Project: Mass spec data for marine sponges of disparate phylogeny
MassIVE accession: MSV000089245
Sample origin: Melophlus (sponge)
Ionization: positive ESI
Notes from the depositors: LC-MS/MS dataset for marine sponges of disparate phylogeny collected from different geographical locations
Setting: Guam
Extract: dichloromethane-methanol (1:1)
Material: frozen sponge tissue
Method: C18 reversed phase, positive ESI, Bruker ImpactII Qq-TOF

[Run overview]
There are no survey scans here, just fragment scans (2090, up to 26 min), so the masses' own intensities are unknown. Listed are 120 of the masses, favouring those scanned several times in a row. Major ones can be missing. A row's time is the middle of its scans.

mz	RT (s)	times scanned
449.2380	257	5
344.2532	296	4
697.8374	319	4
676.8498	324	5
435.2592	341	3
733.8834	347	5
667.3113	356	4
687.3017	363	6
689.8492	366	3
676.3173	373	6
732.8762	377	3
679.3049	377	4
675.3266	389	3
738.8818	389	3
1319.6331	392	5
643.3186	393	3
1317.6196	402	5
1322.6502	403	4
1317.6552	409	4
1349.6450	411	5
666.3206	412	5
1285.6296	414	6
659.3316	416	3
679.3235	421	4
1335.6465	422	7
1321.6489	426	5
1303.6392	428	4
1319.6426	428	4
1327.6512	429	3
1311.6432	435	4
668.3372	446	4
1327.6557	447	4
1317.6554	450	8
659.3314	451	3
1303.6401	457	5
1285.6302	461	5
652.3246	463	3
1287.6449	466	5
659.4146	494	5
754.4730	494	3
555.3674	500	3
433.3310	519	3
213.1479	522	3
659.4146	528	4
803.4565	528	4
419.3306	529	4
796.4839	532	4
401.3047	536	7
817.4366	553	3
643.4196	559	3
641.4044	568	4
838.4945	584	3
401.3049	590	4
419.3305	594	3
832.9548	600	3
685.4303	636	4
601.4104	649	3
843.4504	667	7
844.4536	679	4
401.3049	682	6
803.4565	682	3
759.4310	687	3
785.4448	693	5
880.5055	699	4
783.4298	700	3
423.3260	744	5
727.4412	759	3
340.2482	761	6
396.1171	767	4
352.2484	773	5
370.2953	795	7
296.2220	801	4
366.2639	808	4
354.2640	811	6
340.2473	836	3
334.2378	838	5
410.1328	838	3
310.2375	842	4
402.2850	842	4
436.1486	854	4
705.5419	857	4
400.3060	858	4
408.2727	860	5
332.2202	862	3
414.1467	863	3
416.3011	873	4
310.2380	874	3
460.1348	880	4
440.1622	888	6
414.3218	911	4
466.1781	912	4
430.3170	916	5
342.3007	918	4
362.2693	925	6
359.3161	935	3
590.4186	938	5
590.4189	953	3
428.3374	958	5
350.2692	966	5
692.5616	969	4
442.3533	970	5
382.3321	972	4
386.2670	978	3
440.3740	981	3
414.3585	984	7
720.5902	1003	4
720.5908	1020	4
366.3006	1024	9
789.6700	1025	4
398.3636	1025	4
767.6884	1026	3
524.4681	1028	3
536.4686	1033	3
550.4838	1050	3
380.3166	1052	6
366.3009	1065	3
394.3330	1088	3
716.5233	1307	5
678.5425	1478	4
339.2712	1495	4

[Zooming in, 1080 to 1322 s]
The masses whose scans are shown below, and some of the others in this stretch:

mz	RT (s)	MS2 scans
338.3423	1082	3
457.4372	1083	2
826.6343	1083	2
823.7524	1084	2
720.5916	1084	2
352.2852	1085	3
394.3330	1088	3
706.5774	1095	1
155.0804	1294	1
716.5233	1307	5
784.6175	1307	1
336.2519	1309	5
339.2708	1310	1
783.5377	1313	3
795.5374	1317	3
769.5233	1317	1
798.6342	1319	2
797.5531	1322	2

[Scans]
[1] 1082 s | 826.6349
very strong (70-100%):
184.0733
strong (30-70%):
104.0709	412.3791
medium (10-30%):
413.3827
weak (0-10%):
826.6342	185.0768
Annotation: The ion is C47H89NO8P+. Likely class: Glycerophospholipids. A better scan would help confirm this.
Annotated peaks:
  826.6342 C47H89NO8P+ (precursor)
  412.3791 C25H50NO3+
  184.0733 C5H15NO4P+
  104.0709 C4H10NO2+

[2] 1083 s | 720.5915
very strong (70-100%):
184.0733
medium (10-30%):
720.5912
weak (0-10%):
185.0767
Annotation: Level 3: PC O-32:0 | C40H82NO7P | [M+H]+.
Annotated peaks:
  720.5912 C40H83NO7P+ (precursor)
  184.0733 C5H15NO4P+

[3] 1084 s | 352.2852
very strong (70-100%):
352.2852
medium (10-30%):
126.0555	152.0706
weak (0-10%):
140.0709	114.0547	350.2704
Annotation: Likely formula C21H37NO3 ([M+H]+, ion C21H38NO3+). Likely class: Pyrrolidines.
Structure candidates for C21H37NO3 [M+H]+, most likely first:
  0.10 CC(C)CCC(C)CCCCCCCCC(O)=C1C(=O)CN(C)C1=O
  0.07 3-(1-hydroxyhexadecylidene)-1-methylpyrrolidine-2,4-dione, CCCCCCCCCCCCCCCC(O)=C1C(=O)CN(C)C1=O
  0.05 CCC(C)CCCCCCCCCCCC(O)=C1C(=O)CN(C)C1=O
  0.03 CC(C)CCCCCCCCCCCCC(O)=C1C(=O)CN(C)C1=O
  0.75 something else
Annotated peaks:
  352.2852 C21H38NO3+ (precursor)
  152.0706 C8H10NO2+
  140.0709 C7H10NO2+
  114.0547 C5H8NO2+

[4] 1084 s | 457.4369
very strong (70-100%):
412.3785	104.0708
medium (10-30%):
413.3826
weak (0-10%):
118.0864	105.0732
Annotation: Mass differences fit C2H7N to 412.3785. Ranked ion formulas (unconfirmed): C27H57N2O3+, score 0.55. Top candidate: [M+H]+ of C27H56N2O3. Assuming C27H57N2O3+: assigned ions: 412.3785 C25H50NO3+, 118.0864 C5H12NO2+, 104.0708 C4H10NO2+. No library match.

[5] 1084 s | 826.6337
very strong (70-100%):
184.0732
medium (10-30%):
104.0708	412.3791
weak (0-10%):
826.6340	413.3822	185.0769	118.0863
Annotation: The ion is C47H89NO8P+. Likely class: Glycerophospholipids.
Annotated peaks:
  826.6340 C47H89NO8P+ (precursor)
  412.3791 C25H50NO3+
  184.0732 C5H15NO4P+
  118.0863 C5H12NO2+
  104.0708 C4H10NO2+

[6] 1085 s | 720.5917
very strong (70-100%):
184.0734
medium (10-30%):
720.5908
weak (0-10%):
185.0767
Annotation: Level 3: PC O-32:0 | C40H82NO7P | [M+H]+.
Annotated peaks:
  720.5908 C40H83NO7P+ (precursor)
  184.0734 C5H15NO4P+

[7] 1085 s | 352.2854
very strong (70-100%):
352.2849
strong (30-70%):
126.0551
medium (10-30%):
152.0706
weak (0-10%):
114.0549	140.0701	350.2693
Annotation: Likely formula C21H37NO3 ([M+H]+, ion C21H38NO3+). Likely class: Pyrrolidines.
Structure candidates for C21H37NO3 [M+H]+, most likely first:
  0.10 CC(C)CCC(C)CCCCCCCCC(O)=C1C(=O)CN(C)C1=O
  0.07 3-(1-hydroxyhexadecylidene)-1-methylpyrrolidine-2,4-dione, CCCCCCCCCCCCCCCC(O)=C1C(=O)CN(C)C1=O
  0.05 CCC(C)CCCCCCCCCCCC(O)=C1C(=O)CN(C)C1=O
  0.03 CC(C)CCCCCCCCCCCCC(O)=C1C(=O)CN(C)C1=O
  0.75 something else
Annotated peaks:
  352.2849 C21H38NO3+ (precursor)
  152.0706 C8H10NO2+
  140.0701 C7H10NO2+
  114.0549 C5H8NO2+

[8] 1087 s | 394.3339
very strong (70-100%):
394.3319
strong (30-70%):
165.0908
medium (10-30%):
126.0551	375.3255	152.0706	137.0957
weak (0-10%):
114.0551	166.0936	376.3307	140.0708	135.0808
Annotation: Tentative composition C24H44NO3+.
Annotated peaks:
  394.3319 C24H44NO3+ (precursor)
  165.0908 C10H13O2+
  152.0706 C8H10NO2+
  140.0708 C7H10NO2+
  137.0957 C9H13O+
  135.0808 C9H11O+
  114.0551 C5H8NO2+

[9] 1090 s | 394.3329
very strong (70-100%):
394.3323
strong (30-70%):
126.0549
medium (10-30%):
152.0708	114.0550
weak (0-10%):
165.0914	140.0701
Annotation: Likely formula C24H43NO3 ([M+H]+, ion C24H44NO3+).
Structure candidates for C24H43NO3 [M+H]+, most likely first:
  0.10 CCC(C)CC(C)CCCCCCCCCCCC(O)=C1C(=O)CN(C)C1=O
  0.10 1-(2-hydroxyethyl)-3-octadec-1-enylpyrrole-2,5-diol, CCCCCCCCCCCCCCCCC=Cc1cc(O)n(CCO)c1O
  0.03 CC(C)CCC(C)CCCCCCCCCCCC(O)=C1C(=O)CN(C)C1=O
  0.77 something else
Annotated peaks:
  394.3323 C24H44NO3+ (precursor)
  165.0914 C10H13O2+
  152.0708 C8H10NO2+
  140.0701 C7H10NO2+
  114.0550 C5H8NO2+

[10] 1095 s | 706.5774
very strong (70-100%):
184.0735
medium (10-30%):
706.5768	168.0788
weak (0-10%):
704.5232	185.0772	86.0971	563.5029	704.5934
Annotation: Likely formula C39H80NO7P ([M+H]+, ion C39H81NO7P+). Likely class: Glycerophospholipids.
Annotated peaks:
  706.5768 C39H81NO7P+ (precursor)
  563.5029 C36H67O4+
  86.0971 C5H12N+

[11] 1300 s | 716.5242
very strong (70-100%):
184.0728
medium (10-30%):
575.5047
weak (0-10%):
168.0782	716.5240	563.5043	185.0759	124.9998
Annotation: The ion is C39H75NO8P+.
Annotated peaks:
  716.5240 C39H75NO8P+ (precursor)
  575.5047 C37H67O4+
  563.5043 C36H67O4+
  184.0728 C5H15NO4P+
  168.0782 C5H15NO3P+
  124.9998 C2H6O4P+

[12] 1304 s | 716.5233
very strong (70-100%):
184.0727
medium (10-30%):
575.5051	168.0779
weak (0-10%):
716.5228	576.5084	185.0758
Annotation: The ion is C39H75NO8P+. Likely class: Glycerophospholipids.
Annotated peaks:
  716.5228 C39H75NO8P+ (precursor)
  575.5051 C37H67O4+
  184.0727 C5H15NO4P+
  168.0779 C5H15NO3P+

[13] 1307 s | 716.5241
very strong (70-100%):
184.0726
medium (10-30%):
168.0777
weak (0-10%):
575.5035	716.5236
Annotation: The ion is C39H75NO8P+. Likely class: Glycerophospholipids.
Annotated peaks:
  716.5236 C39H75NO8P+ (precursor)
  575.5035 C37H67O4+
  184.0726 C5H15NO4P+
  168.0777 C5H15NO3P+

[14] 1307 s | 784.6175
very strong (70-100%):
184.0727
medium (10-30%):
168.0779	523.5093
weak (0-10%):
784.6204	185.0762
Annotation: Likely formula C45H88NO8P ([M+H-H2O]+, ion C45H87NO7P+).
Annotated peaks:
  784.6204 C45H87NO7P+ (precursor)
  523.5093 C34H67O3+
  184.0727 C5H15NO4P+
  168.0779 C5H15NO3P+

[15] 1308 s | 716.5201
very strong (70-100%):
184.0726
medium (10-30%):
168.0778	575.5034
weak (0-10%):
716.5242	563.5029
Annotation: The ion is C39H75NO8P+. Likely class: Glycerophospholipids.
Annotated peaks:
  716.5242 C39H75NO8P+ (precursor)
  575.5034 C37H67O4+
  563.5029 C36H67O4+
  184.0726 C5H15NO4P+
  168.0778 C5H15NO3P+

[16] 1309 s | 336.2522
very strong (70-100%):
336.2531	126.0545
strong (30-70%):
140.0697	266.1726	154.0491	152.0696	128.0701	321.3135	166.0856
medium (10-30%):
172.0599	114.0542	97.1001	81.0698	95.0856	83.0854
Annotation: Likely formula C20H33NO3 ([M+H]+, ion C20H34NO3+).
Annotated peaks:
  336.2531 C20H34NO3+ (precursor)
  266.1726 C15H24NO3+ loss of C5H10
  166.0856 C9H12NO2+
  154.0491 C7H8NO3+
  152.0696 C8H10NO2+
  140.0697 C7H10NO2+
  128.0701 C6H10NO2+
  114.0542 C5H8NO2+
  97.1001 C7H13+
  95.0856 C7H11+
  83.0854 C6H11+
  81.0698 C6H9+

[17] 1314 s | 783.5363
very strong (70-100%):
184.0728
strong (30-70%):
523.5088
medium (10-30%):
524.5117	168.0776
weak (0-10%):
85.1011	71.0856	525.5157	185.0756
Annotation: By mass alone: 85.1011 C6H13+, 71.0856 C5H11+. Formula: undetermined. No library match.

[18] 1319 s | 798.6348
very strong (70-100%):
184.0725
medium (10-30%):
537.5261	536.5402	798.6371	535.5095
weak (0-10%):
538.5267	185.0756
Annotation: [M+H]+ of PC O-38:3, C46H88NO7P (rule-based lipid annotation). Only the total of carbons and double bonds is known.
Annotated peaks:
  798.6371 C46H89NO7P+ (precursor)
  537.5261 C35H69O3+
  536.5402 C35H70NO2+
  535.5095 C35H67O3+
  184.0725 C5H15NO4P+

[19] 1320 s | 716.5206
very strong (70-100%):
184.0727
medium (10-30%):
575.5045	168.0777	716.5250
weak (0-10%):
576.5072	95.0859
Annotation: The ion is C39H75NO8P+. Likely class: Glycerophospholipids.
Annotated peaks:
  716.5250 C39H75NO8P+ (precursor)
  575.5045 C37H67O4+
  184.0727 C5H15NO4P+
  168.0777 C5H15NO3P+
  95.0859 C7H11+

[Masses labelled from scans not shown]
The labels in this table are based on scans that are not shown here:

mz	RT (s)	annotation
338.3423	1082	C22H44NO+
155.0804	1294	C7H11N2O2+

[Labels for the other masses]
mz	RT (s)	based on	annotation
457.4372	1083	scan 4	no label
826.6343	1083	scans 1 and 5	probably C47H89NO8P+
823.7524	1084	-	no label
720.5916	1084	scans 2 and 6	PC O-32:0, C40H82NO7P [M+H]+
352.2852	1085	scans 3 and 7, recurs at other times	probably C21H37NO3 [M+H]+ (perhaps background, or a peak's tail)
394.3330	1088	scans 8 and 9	probably C24H43NO3 [M+H]+
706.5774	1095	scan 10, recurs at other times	probably C39H80NO7P [M+H]+ (perhaps background, or a peak's tail)
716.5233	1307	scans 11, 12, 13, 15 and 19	C39H75NO8P+
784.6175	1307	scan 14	probably C45H88NO8P [M+H-H2O]+
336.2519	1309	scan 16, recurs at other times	probably C20H33NO3 [M+H]+ (perhaps background, or a peak's tail)
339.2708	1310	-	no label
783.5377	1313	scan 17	no label
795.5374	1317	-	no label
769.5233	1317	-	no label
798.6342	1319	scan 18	PC O-38:3, C46H88NO7P [M+H]+
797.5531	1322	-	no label